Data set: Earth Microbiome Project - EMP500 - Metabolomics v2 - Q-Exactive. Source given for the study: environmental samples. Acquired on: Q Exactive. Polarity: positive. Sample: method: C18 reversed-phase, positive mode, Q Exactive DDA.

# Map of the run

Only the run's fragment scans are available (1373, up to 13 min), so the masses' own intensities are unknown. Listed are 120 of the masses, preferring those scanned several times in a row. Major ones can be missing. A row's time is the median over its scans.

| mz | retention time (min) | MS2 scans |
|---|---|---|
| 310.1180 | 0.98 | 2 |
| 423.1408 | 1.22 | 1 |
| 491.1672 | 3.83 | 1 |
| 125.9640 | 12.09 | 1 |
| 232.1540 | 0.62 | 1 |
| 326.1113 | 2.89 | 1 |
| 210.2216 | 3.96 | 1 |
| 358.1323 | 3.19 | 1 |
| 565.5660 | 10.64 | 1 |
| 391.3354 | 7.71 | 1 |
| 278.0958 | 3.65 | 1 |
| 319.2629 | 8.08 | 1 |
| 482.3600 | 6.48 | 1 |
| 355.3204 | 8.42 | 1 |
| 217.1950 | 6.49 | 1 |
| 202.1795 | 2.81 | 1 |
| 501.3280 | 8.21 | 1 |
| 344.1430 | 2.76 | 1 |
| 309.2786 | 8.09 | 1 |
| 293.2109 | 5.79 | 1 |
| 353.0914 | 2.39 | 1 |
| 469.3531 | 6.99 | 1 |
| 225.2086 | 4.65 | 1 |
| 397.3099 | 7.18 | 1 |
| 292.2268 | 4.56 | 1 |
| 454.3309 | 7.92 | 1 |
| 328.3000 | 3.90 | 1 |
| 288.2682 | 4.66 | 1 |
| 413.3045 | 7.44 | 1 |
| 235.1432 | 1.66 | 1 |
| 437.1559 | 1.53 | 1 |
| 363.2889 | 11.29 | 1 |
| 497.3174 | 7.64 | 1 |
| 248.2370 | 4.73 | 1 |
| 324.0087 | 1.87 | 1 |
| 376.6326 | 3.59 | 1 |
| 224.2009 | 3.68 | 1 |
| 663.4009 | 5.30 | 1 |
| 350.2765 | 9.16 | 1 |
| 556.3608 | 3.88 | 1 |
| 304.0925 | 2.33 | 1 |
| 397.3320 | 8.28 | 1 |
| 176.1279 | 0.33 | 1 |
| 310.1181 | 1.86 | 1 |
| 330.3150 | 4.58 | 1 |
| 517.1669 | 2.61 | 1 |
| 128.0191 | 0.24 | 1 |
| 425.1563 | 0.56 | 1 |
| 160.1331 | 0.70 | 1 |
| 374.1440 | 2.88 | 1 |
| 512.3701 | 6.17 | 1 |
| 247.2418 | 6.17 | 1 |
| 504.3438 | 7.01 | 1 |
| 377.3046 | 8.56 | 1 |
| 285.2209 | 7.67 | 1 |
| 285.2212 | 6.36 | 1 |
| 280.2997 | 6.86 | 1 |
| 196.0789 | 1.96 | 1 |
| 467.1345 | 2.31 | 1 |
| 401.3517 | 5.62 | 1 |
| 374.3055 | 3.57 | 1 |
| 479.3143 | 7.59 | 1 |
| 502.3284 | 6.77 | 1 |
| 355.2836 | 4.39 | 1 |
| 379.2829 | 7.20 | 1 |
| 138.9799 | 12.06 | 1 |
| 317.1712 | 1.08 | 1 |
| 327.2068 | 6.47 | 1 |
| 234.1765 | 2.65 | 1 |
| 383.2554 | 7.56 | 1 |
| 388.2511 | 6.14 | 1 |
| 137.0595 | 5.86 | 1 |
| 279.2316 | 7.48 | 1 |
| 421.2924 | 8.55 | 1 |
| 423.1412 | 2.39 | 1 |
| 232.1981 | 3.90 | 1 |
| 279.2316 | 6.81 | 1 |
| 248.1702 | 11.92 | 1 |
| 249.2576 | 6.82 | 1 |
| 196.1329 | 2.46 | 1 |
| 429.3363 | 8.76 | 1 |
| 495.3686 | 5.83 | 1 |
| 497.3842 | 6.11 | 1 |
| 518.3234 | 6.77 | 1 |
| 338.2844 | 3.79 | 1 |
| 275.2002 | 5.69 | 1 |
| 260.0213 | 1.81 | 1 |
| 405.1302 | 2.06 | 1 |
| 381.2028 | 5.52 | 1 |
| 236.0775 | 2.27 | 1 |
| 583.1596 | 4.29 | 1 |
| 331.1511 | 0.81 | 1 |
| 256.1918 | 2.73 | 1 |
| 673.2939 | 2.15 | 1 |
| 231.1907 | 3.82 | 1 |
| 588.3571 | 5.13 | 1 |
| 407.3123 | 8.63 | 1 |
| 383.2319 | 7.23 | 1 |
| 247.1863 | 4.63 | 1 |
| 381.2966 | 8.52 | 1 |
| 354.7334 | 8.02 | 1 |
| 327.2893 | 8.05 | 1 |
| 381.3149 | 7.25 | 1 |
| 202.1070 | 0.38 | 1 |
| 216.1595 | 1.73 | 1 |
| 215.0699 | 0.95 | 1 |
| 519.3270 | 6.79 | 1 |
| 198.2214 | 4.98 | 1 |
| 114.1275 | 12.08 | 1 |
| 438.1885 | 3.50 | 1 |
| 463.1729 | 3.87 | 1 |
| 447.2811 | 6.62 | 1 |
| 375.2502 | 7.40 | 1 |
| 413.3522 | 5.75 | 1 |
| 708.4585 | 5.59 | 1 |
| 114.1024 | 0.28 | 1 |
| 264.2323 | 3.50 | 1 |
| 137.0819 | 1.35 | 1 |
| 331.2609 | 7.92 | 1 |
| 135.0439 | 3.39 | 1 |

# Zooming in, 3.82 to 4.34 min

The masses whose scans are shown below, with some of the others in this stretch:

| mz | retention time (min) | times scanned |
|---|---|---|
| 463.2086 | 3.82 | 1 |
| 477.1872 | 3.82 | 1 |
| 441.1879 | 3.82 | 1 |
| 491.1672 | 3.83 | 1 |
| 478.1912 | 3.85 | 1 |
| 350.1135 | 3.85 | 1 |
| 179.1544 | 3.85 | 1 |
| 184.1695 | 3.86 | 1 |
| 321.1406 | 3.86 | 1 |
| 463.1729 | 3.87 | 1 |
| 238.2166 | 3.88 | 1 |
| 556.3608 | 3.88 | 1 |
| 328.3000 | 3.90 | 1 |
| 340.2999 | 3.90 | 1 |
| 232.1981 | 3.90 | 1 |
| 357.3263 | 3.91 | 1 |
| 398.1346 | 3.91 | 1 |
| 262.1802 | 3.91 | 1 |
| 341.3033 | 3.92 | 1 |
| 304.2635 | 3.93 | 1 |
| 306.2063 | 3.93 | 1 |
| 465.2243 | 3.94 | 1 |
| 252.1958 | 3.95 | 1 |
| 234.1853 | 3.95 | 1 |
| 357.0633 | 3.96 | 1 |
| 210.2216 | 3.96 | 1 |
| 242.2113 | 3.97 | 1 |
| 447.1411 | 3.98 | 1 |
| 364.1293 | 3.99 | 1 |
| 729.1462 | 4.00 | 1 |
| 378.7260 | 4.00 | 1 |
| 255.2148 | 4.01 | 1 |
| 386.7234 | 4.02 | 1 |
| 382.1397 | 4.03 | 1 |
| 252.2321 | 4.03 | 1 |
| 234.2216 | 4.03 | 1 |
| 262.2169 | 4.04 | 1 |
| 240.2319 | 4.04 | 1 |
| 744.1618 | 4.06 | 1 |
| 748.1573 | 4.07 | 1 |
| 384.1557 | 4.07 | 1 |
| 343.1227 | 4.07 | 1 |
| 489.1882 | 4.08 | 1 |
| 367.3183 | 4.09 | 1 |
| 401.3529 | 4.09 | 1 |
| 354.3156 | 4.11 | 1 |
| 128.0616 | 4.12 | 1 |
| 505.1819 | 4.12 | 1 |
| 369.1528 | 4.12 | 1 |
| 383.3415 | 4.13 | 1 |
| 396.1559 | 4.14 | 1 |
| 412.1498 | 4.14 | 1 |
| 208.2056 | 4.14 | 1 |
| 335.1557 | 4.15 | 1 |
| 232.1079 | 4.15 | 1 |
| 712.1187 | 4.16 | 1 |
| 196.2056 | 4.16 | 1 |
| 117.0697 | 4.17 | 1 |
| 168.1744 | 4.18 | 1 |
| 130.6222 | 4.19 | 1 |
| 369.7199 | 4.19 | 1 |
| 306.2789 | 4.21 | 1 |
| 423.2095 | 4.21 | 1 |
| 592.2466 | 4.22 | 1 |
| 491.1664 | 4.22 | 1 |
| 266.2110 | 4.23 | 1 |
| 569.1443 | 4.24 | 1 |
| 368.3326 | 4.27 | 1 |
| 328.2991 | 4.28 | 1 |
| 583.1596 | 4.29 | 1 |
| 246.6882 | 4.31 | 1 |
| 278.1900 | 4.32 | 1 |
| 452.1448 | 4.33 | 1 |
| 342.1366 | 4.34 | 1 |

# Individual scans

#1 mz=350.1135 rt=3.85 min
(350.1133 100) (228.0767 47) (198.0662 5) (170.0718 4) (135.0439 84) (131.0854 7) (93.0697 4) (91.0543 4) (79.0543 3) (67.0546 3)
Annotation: C19H16N3O4+; most likely C19H15N3O4 as [M+H]+. No structure assigned.
Annotated peaks: m/z 67.0546 C5H7+; m/z 79.0543 C6H7+; m/z 91.0543 C7H7+; m/z 93.0697 C7H9+; m/z 131.0854 C10H11+; m/z 135.0439 C8H7O2+; m/z 170.0718 C10H8N3+; m/z 198.0662 C11H8N3O+; m/z 228.0767 C12H10N3O2+; m/z 350.1133 C19H16N3O4+ (precursor)

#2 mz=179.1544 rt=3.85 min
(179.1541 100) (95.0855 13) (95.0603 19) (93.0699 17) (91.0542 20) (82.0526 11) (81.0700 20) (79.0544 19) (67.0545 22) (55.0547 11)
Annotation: Ion formula probably C11H19N2+.
Annotated peaks: m/z 55.0547 C4H7+; m/z 67.0545 C5H7+; m/z 79.0544 C6H7+; m/z 81.0700 C6H9+ loss of C5H10N2; m/z 91.0542 C7H7+ loss of C4H12N2; m/z 93.0699 C7H9+ loss of C4H10N2; m/z 95.0603 C5H7N2+ loss of C6H12; m/z 95.0855 C7H11+ loss of C4H8N2; m/z 179.1541 C11H19N2+ (precursor)

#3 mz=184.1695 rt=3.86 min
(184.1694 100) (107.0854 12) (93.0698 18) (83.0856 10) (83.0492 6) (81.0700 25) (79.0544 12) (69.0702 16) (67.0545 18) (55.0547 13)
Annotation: Ion formula C11H22NO+; adduct and structure open.
Annotated peaks: m/z 55.0547 C4H7+; m/z 67.0545 C5H7+; m/z 69.0702 C5H9+; m/z 79.0544 C6H7+; m/z 81.0700 C6H9+; m/z 83.0492 C5H7O+; m/z 83.0856 C6H11+; m/z 93.0698 C7H9+; m/z 107.0854 C8H11+; m/z 184.1694 C11H22NO+ (precursor)

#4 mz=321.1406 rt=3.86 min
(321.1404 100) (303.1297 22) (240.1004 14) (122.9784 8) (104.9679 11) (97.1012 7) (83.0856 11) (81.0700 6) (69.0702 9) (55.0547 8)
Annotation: Precursor loses H2O to 303.1297. Small ions: 97.1012 C7H13+, 83.0856 C6H11+, 81.0700 C6H9+, 69.0702 C5H9+.

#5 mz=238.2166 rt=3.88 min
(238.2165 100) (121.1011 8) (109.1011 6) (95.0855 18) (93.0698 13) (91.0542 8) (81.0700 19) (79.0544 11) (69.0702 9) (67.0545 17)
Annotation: Ion formula C15H28NO+; adduct and structure open.
Annotated peaks: m/z 67.0545 C5H7+; m/z 69.0702 C5H9+; m/z 79.0544 C6H7+; m/z 81.0700 C6H9+; m/z 91.0542 C7H7+; m/z 93.0698 C7H9+; m/z 95.0855 C7H11+; m/z 109.1011 C8H13+; m/z 238.2165 C15H28NO+ (precursor)

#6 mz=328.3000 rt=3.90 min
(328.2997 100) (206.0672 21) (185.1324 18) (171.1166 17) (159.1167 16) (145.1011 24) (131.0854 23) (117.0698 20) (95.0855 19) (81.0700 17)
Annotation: Ion formula probably C23H38N+.
Annotated peaks: m/z 81.0700 C6H9+; m/z 95.0855 C7H11+; m/z 117.0698 C9H9+; m/z 131.0854 C10H11+; m/z 145.1011 C11H13+; m/z 159.1167 C12H15+; m/z 171.1166 C13H15+; m/z 185.1324 C14H17+; m/z 328.2997 C23H38N+ (precursor)

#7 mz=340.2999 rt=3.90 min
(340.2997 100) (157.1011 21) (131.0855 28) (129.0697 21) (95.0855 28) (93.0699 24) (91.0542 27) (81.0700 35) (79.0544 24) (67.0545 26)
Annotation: Ion formula probably C24H38N+.
Annotated peaks: m/z 67.0545 C5H7+; m/z 79.0544 C6H7+; m/z 81.0700 C6H9+; m/z 91.0542 C7H7+; m/z 93.0699 C7H9+; m/z 95.0855 C7H11+; m/z 129.0697 C10H9+; m/z 131.0855 C10H11+; m/z 157.1011 C12H13+; m/z 340.2997 C24H38N+ (precursor)

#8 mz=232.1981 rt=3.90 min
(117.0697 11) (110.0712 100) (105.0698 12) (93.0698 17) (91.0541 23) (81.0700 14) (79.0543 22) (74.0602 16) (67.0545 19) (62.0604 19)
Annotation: No confident match or formula.

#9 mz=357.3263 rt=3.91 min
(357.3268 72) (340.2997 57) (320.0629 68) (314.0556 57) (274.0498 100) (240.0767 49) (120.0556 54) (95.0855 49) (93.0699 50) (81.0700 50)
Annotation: Ion formula probably C24H41N2+.
Chance of each structure for C24H40N2 [M+H]+: Conessine, CC1C2CCC3C4CC=C5CC(N(C)C)CCC5(C)C4CCC32CN1C, p=22%; not listed, p=78%
Annotated peaks: m/z 81.0700 C6H9+; m/z 93.0699 C7H9+; m/z 95.0855 C7H11+; m/z 340.2997 C24H38N+ loss of NH3; m/z 357.3268 C24H41N2+ (precursor)

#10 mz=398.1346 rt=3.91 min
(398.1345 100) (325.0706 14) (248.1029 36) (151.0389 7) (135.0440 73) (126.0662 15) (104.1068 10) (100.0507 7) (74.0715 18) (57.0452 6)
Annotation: Ion formula probably C20H20N3O6+. Another ion of the same compound would help confirm this.
Annotated peaks: m/z 57.0452 C2H5N2+; m/z 100.0507 C3H6N3O+; m/z 126.0662 C5H8N3O+; m/z 135.0440 C8H7O2+; m/z 151.0389 C8H7O3+; m/z 248.1029 C12H14N3O3+; m/z 325.0706 C18H13O6+ loss of C2H7N3; m/z 398.1345 C20H20N3O6+ (precursor)

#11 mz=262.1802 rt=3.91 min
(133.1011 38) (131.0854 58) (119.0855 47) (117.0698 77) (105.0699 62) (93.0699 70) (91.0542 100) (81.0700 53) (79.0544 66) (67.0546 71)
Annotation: Ion formula C16H24NO2+; adduct and structure open.
Annotated peaks: m/z 67.0546 C5H7+; m/z 79.0544 C6H7+; m/z 81.0700 C6H9+; m/z 91.0542 C7H7+; m/z 93.0699 C7H9+; m/z 105.0699 C8H9+; m/z 117.0698 C9H9+; m/z 119.0855 C9H11+; m/z 131.0854 C10H11+; m/z 133.1011 C10H13+

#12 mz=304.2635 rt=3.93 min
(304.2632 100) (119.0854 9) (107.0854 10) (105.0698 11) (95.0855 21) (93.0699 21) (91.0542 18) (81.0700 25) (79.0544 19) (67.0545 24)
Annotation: Ion formula C20H34NO+; adduct and structure open.
Annotated peaks: m/z 67.0545 C5H7+; m/z 79.0544 C6H7+; m/z 81.0700 C6H9+; m/z 91.0542 C7H7+; m/z 93.0699 C7H9+; m/z 95.0855 C7H11+; m/z 105.0698 C8H9+; m/z 107.0854 C8H11+; m/z 119.0854 C9H11+; m/z 304.2632 C20H34NO+ (precursor)

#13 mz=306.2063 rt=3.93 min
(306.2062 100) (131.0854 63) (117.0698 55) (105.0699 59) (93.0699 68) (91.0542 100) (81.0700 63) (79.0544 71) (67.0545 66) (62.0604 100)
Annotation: Ion formula C18H28NO3+; adduct and structure open.
Annotated peaks: m/z 62.0604 C2H8NO+; m/z 67.0545 C5H7+; m/z 79.0544 C6H7+; m/z 81.0700 C6H9+; m/z 91.0542 C7H7+; m/z 93.0699 C7H9+; m/z 105.0699 C8H9+; m/z 117.0698 C9H9+; m/z 131.0854 C10H11+; m/z 306.2062 C18H28NO3+ (precursor)

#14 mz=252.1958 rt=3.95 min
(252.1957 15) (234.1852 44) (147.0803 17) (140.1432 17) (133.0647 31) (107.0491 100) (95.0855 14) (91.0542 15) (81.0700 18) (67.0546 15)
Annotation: Ion formula C15H26NO2+; adduct and structure open.
Annotated peaks: m/z 67.0546 C5H7+; m/z 81.0700 C6H9+; m/z 91.0542 C7H7+; m/z 95.0855 C7H11+; m/z 107.0491 C7H7O+; m/z 133.0647 C9H9O+; m/z 140.1432 C9H18N+; m/z 234.1852 C15H24NO+ loss of H2O; m/z 252.1957 C15H26NO2+ (precursor)

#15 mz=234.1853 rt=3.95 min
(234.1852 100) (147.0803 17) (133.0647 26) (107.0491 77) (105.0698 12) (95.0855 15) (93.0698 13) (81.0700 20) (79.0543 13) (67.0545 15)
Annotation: Ion formula C15H24NO+; adduct and structure open.
Annotated peaks: m/z 67.0545 C5H7+; m/z 79.0543 C6H7+; m/z 81.0700 C6H9+; m/z 93.0698 C7H9+; m/z 95.0855 C7H11+; m/z 105.0698 C8H9+; m/z 107.0491 C7H7O+; m/z 133.0647 C9H9O+; m/z 147.0803 C10H11O+ loss of C5H13N; m/z 234.1852 C15H24NO+ (precursor)

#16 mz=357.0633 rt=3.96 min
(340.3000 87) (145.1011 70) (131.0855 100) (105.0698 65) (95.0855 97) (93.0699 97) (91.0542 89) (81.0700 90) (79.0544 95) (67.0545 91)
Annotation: Small ions: 145.1011 C11H13+, 131.0855 C10H11+, 105.0698 C8H9+, 95.0855 C7H11+, 93.0699 C7H9+, 91.0542 C7H7+, 81.0700 C6H9+, 79.0544 C6H7+, 67.0545 C5H7+. Possible markers: 91.0542 (benzyl or tropylium). Formula candidates: C18H14ClN2O4+ 0.10.

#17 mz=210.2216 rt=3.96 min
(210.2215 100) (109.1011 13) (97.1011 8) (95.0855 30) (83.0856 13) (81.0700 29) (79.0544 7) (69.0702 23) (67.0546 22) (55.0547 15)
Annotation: Ion formula C14H28N+; adduct and structure open.
Annotated peaks: m/z 55.0547 C4H7+; m/z 67.0546 C5H7+; m/z 69.0702 C5H9+; m/z 79.0544 C6H7+; m/z 81.0700 C6H9+; m/z 83.0856 C6H11+; m/z 95.0855 C7H11+; m/z 97.1011 C7H13+; m/z 109.1011 C8H13+; m/z 210.2215 C14H28N+ (precursor)

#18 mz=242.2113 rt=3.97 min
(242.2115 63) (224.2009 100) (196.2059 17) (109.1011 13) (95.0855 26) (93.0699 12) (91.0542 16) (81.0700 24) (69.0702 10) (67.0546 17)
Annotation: Ion formula C14H28NO2+; adduct and structure open.
Annotated peaks: m/z 67.0546 C5H7+; m/z 69.0702 C5H9+; m/z 81.0700 C6H9+; m/z 91.0542 C7H7+; m/z 93.0699 C7H9+; m/z 95.0855 C7H11+; m/z 109.1011 C8H13+; m/z 196.2059 C13H26N+ loss of CH2O2; m/z 224.2009 C14H26NO+ loss of H2O; m/z 242.2115 C14H28NO2+ (precursor)

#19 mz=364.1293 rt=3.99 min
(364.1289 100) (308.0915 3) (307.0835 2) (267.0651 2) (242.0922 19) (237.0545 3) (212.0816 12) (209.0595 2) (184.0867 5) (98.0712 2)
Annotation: C20H18N3O4+; most likely C20H17N3O4 as [M+H]+. No structure assigned.
Annotated peaks: m/z 98.0712 C4H8N3+; m/z 184.0867 C11H10N3+; m/z 209.0595 C14H9O2+; m/z 212.0816 C12H10N3O+; m/z 237.0545 C15H9O3+; m/z 242.0922 C13H12N3O2+; m/z 267.0651 C16H11O4+ loss of C4H7N3; m/z 307.0835 C18H13NO4+•; m/z 308.0915 C18H14NO4+ loss of C2H4N2; m/z 364.1289 C20H18N3O4+ (precursor)

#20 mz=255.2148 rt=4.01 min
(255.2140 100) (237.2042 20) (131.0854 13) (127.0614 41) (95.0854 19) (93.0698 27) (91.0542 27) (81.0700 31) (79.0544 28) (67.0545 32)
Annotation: Precursor loses H2O to 237.2042. Small ions: 95.0854 C7H11+, 81.0700 C6H9+, 67.0545 C5H7+.

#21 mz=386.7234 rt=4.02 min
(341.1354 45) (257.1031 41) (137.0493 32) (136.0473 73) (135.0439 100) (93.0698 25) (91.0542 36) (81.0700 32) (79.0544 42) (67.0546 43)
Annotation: Small ions: 93.0698 C7H9+, 91.0542 C7H7+, 81.0700 C6H9+, 79.0544 C6H7+, 67.0546 C5H7+. Possible markers: 91.0542 (benzyl or tropylium).

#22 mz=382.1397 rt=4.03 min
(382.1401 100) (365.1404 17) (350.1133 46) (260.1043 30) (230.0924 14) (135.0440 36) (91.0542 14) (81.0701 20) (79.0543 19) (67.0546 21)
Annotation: C20H20N3O5+; most likely C20H19N3O5 as [M+H]+. No structure assigned. A better scan would help confirm this.
Annotated peaks: m/z 67.0546 C5H7+; m/z 79.0543 C6H7+; m/z 81.0701 C6H9+; m/z 91.0542 C7H7+; m/z 135.0440 C8H7O2+; m/z 230.0924 C12H12N3O2+; m/z 260.1043 C15H16O4+•; m/z 350.1133 C19H16N3O4+ loss of CH4O; m/z 382.1401 C20H20N3O5+ (precursor)

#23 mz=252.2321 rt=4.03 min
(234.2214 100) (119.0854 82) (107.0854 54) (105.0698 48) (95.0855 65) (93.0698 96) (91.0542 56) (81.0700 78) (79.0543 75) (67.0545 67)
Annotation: Ion formula C16H30NO+; adduct and structure open.
Annotated peaks: m/z 67.0545 C5H7+; m/z 79.0543 C6H7+; m/z 81.0700 C6H9+; m/z 91.0542 C7H7+; m/z 93.0698 C7H9+; m/z 95.0855 C7H11+; m/z 105.0698 C8H9+; m/z 107.0854 C8H11+; m/z 119.0854 C9H11+; m/z 234.2214 C16H28N+ loss of H2O

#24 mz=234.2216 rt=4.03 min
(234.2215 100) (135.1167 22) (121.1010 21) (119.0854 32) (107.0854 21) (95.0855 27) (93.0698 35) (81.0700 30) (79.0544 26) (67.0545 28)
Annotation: Ion formula C16H28N+; adduct and structure open.
Annotated peaks: m/z 67.0545 C5H7+; m/z 79.0544 C6H7+; m/z 81.0700 C6H9+; m/z 93.0698 C7H9+; m/z 95.0855 C7H11+; m/z 107.0854 C8H11+; m/z 119.0854 C9H11+; m/z 135.1167 C10H15+ loss of C6H13N; m/z 234.2215 C16H28N+ (precursor)

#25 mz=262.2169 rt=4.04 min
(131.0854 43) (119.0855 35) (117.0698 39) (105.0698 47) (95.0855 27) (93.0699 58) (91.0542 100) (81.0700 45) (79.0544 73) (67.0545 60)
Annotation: Ion formula C17H28NO+; adduct and structure open.
Annotated peaks: m/z 67.0545 C5H7+; m/z 79.0544 C6H7+; m/z 81.0700 C6H9+; m/z 91.0542 C7H7+; m/z 93.0699 C7H9+; m/z 95.0855 C7H11+; m/z 105.0698 C8H9+; m/z 117.0698 C9H9+; m/z 119.0855 C9H11+; m/z 131.0854 C10H11+

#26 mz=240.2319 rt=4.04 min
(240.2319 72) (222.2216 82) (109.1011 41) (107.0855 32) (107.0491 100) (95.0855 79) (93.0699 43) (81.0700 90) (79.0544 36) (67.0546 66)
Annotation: Ion formula C15H30NO+; adduct and structure open.
Annotated peaks: m/z 67.0546 C5H7+; m/z 79.0544 C6H7+; m/z 81.0700 C6H9+; m/z 93.0699 C7H9+; m/z 95.0855 C7H11+; m/z 107.0855 C8H11+; m/z 109.1011 C8H13+; m/z 222.2216 C15H28N+ loss of H2O; m/z 240.2319 C15H30NO+ (precursor)

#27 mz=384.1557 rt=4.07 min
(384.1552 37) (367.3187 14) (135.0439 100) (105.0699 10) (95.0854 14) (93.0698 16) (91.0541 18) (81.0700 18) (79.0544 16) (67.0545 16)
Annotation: Small ions: 105.0699 C8H9+, 95.0854 C7H11+, 93.0698 C7H9+, 91.0541 C7H7+, 81.0700 C6H9+, 79.0544 C6H7+, 67.0545 C5H7+. Possible markers: 91.0541 (benzyl or tropylium). Formula candidates: C20H22N3O5+ 0.10.

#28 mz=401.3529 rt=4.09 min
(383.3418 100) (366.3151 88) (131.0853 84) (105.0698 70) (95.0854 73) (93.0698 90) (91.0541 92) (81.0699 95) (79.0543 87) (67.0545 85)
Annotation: C26H45N2O+; most likely C26H44N2O as [M+H]+. No structure assigned.
Annotated peaks: m/z 67.0545 C5H7+; m/z 79.0543 C6H7+; m/z 81.0699 C6H9+; m/z 91.0541 C7H7+; m/z 93.0698 C7H9+; m/z 95.0854 C7H11+; m/z 105.0698 C8H9+; m/z 131.0853 C10H11+; m/z 366.3151 C26H40N+ loss of H2O + NH3; m/z 383.3418 C26H43N2+ loss of H2O

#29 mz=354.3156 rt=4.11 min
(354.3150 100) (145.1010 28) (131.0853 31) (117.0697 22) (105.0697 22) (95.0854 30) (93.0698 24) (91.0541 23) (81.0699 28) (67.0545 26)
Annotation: The ion is best explained as C25H40N+.
Annotated peaks: m/z 67.0545 C5H7+; m/z 81.0699 C6H9+; m/z 91.0541 C7H7+; m/z 93.0698 C7H9+; m/z 95.0854 C7H11+; m/z 105.0697 C8H9+; m/z 117.0697 C9H9+; m/z 131.0853 C10H11+; m/z 145.1010 C11H13+; m/z 354.3150 C25H40N+ (precursor)

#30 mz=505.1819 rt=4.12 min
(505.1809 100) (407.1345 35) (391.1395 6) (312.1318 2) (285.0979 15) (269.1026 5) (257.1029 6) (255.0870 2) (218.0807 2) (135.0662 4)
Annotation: Formula candidates: C25H33N2O5S2+ 0.75. Assuming C25H33N2O5S2+: assigned product ions: 407.1345 C21H27O4S2+, 391.1395 C21H27O3S2+, 285.0979 C14H21O2S2+, 269.1026 C14H21OS2+, 257.1029 C13H21OS2+, 255.0870 C13H19OS2+, 218.0807 C12H12NO3+.

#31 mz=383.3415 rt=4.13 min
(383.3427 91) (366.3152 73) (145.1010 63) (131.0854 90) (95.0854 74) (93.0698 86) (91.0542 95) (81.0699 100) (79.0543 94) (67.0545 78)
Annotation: Elutes with scan 28, and the two masses fit one molecule, C26H44N2O, as [M+H]+ there and [M+H-H2O]+ here. That would make the ion C26H43N2+.
Annotated peaks: m/z 67.0545 C5H7+; m/z 79.0543 C6H7+; m/z 81.0699 C6H9+; m/z 91.0542 C7H7+; m/z 93.0698 C7H9+; m/z 95.0854 C7H11+; m/z 131.0854 C10H11+; m/z 145.1010 C11H13+; m/z 366.3152 C26H40N+ loss of NH3; m/z 383.3427 C26H43N2+ (precursor)

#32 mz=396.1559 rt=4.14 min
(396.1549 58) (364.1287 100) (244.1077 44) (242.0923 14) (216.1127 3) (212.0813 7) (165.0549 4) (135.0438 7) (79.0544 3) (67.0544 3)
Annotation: Precursor loses CH4O to 364.1287. Formula candidates: C21H22N3O5+ 0.10.

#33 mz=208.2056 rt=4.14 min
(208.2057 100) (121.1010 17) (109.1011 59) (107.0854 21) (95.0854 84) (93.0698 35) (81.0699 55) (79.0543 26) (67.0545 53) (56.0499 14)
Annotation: C14H26N+; most likely C14H25N as [M+H]+. No structure assigned.
Annotated peaks: m/z 56.0499 C3H6N+; m/z 67.0545 C5H7+; m/z 79.0543 C6H7+; m/z 81.0699 C6H9+; m/z 93.0698 C7H9+; m/z 95.0854 C7H11+; m/z 107.0854 C8H11+; m/z 109.1011 C8H13+ loss of C6H13N; m/z 208.2057 C14H26N+ (precursor)

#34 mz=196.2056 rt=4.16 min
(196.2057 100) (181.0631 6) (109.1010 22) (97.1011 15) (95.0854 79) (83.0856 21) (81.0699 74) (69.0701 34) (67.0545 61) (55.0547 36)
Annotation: Ion formula C13H26N+; adduct and structure open.
Annotated peaks: m/z 55.0547 C4H7+; m/z 67.0545 C5H7+; m/z 69.0701 C5H9+; m/z 81.0699 C6H9+; m/z 83.0856 C6H11+; m/z 95.0854 C7H11+; m/z 97.1011 C7H13+ loss of C6H13N; m/z 109.1010 C8H13+ loss of C5H13N; m/z 196.2057 C13H26N+ (precursor)

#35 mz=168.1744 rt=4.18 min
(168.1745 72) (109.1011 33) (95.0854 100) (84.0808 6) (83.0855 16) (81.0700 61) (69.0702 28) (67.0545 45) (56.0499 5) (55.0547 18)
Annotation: Ion formula C11H22N+; adduct and structure open.
Annotated peaks: m/z 55.0547 C4H7+; m/z 56.0499 C3H6N+; m/z 67.0545 C5H7+; m/z 69.0702 C5H9+ loss of C6H13N; m/z 81.0700 C6H9+ loss of C5H13N; m/z 83.0855 C6H11+ loss of C5H11N; m/z 84.0808 C5H10N+ loss of C6H12; m/z 95.0854 C7H11+ loss of C4H11N; m/z 109.1011 C8H13+ loss of C3H9N; m/z 168.1745 C11H22N+ (precursor)

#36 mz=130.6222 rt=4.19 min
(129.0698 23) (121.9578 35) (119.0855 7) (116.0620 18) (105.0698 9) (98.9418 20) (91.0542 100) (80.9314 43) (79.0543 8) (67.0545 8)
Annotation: Unassigned.

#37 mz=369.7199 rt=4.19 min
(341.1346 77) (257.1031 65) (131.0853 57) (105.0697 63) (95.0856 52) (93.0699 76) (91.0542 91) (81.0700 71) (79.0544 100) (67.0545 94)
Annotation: Small ions: 131.0853 C10H11+, 105.0697 C8H9+, 95.0856 C7H11+, 93.0699 C7H9+, 91.0542 C7H7+, 81.0700 C6H9+, 79.0544 C6H7+, 67.0545 C5H7+. Possible markers: 91.0542 (benzyl or tropylium).

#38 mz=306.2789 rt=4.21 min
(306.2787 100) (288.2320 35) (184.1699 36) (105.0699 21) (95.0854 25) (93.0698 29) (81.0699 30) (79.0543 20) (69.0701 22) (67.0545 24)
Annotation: Ion formula C20H36NO+; adduct and structure open.
Annotated peaks: m/z 67.0545 C5H7+; m/z 69.0701 C5H9+; m/z 79.0543 C6H7+; m/z 81.0699 C6H9+; m/z 93.0698 C7H9+; m/z 95.0854 C7H11+; m/z 105.0699 C8H9+; m/z 184.1699 C11H22NO+; m/z 306.2787 C20H36NO+ (precursor)

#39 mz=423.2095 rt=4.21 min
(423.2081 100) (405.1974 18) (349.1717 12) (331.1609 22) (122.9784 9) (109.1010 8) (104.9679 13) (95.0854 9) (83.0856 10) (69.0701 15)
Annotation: Small ions: 109.1010 C8H13+, 95.0854 C7H11+, 83.0856 C6H11+, 69.0701 C5H9+.

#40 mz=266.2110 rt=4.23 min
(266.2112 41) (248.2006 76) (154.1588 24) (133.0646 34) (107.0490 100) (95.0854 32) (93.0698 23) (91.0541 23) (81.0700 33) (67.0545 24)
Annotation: Ion formula C16H28NO2+; adduct and structure open.
Annotated peaks: m/z 67.0545 C5H7+; m/z 81.0700 C6H9+; m/z 91.0541 C7H7+; m/z 93.0698 C7H9+; m/z 95.0854 C7H11+; m/z 107.0490 C7H7O+; m/z 133.0646 C9H9O+; m/z 154.1588 C10H20N+; m/z 248.2006 C16H26NO+ loss of H2O; m/z 266.2112 C16H28NO2+ (precursor)

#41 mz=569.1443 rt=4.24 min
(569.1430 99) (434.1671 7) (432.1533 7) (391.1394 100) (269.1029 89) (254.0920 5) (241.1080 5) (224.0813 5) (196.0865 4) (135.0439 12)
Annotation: No annotation.

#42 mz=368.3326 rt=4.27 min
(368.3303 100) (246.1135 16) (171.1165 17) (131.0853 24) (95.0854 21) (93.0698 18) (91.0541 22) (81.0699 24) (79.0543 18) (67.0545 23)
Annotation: Ion formula probably C26H42N+.
Chance of each structure for C26H41N [M+H]+: CCC=CCC=CCC=CCC=CCC=CCC=CCC=CCCCCN (in silico), p=19%; not listed, p=81%
Annotated peaks: m/z 67.0545 C5H7+; m/z 79.0543 C6H7+; m/z 81.0699 C6H9+; m/z 91.0541 C7H7+; m/z 93.0698 C7H9+; m/z 95.0854 C7H11+; m/z 131.0853 C10H11+; m/z 171.1165 C13H15+; m/z 368.3303 C26H42N+ (precursor)

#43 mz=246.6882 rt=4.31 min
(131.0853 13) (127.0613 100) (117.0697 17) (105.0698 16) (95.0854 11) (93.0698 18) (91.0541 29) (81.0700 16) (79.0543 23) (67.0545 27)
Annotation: No annotation.

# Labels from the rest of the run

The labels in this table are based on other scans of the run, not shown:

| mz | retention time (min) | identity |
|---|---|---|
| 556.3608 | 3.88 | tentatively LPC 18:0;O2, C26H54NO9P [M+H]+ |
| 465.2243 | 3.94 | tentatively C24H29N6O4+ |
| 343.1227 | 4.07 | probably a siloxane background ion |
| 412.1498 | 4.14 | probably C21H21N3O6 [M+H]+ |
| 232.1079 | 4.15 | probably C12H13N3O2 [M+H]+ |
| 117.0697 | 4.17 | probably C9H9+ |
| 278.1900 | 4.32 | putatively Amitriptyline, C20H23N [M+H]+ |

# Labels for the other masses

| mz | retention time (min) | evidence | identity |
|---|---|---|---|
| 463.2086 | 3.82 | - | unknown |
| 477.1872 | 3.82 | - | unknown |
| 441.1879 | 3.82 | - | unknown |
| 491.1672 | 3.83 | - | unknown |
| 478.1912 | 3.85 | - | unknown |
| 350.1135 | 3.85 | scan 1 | probably C19H15N3O4 [M+H]+ |
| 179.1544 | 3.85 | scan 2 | tentatively C11H19N2+ |
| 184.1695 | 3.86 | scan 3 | C11H22NO+ |
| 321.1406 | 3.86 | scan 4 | unknown |
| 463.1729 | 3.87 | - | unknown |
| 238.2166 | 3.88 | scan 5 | C15H28NO+ |
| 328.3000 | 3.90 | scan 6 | tentatively C23H38N+ |
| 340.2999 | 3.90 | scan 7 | tentatively C24H38N+ |
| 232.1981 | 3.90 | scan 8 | unknown |
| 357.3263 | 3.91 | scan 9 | tentatively C24H41N2+ |
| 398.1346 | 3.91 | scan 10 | tentatively C20H20N3O6+ |
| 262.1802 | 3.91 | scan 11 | C16H24NO2+ |
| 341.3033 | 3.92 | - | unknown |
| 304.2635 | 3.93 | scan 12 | C20H34NO+ |
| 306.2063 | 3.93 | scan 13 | C18H28NO3+ |
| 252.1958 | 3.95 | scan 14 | C15H26NO2+ |
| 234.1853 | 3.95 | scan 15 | C15H24NO+ |
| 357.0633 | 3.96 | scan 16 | unknown |
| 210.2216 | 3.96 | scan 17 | C14H28N+ |
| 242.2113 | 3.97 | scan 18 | C14H28NO2+ |
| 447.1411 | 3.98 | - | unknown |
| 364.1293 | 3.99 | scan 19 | probably C20H17N3O4 [M+H]+ |
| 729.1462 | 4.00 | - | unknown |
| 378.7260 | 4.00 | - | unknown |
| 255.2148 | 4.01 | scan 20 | unknown |
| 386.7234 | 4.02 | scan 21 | unknown |
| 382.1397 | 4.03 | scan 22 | probably C20H19N3O5 [M+H]+ |
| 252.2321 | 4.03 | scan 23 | C16H30NO+ |
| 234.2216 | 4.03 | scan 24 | C16H28N+ |
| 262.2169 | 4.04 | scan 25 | C17H28NO+ |
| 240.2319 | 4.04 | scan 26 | C15H30NO+ |
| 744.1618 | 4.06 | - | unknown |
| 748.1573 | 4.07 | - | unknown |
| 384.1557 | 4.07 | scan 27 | unknown |
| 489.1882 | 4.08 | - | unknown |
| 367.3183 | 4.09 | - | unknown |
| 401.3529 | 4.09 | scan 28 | probably C26H44N2O [M+H]+ |
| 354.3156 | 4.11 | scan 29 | C25H40N+ |
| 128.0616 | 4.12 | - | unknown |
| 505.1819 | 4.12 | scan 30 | unknown |
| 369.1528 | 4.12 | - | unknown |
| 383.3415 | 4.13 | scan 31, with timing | probably [M+H-H2O]+ of the molecule that gives 401.3529 (C26H44N2O) |
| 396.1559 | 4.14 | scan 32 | unknown |
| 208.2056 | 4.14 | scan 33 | probably C14H25N [M+H]+ |
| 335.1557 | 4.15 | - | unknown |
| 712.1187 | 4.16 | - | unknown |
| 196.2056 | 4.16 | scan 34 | C13H26N+ |
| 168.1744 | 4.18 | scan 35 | C11H22N+ |
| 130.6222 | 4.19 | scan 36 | unknown |
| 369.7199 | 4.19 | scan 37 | unknown |
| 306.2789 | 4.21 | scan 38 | C20H36NO+ |
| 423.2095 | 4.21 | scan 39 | unknown |
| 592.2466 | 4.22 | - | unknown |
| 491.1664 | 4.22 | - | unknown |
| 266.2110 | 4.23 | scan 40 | C16H28NO2+ |
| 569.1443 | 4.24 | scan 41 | unknown |
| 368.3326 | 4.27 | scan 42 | tentatively C26H42N+ |
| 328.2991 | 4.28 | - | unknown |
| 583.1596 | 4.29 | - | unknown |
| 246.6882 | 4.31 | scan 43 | unknown |
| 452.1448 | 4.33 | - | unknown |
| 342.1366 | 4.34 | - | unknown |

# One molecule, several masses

- At 4.09 min, 2 masses probably come from one molecule, C26H44N2O: 401.3529 [M+H]+ and 383.3415 [M+H-H2O]+.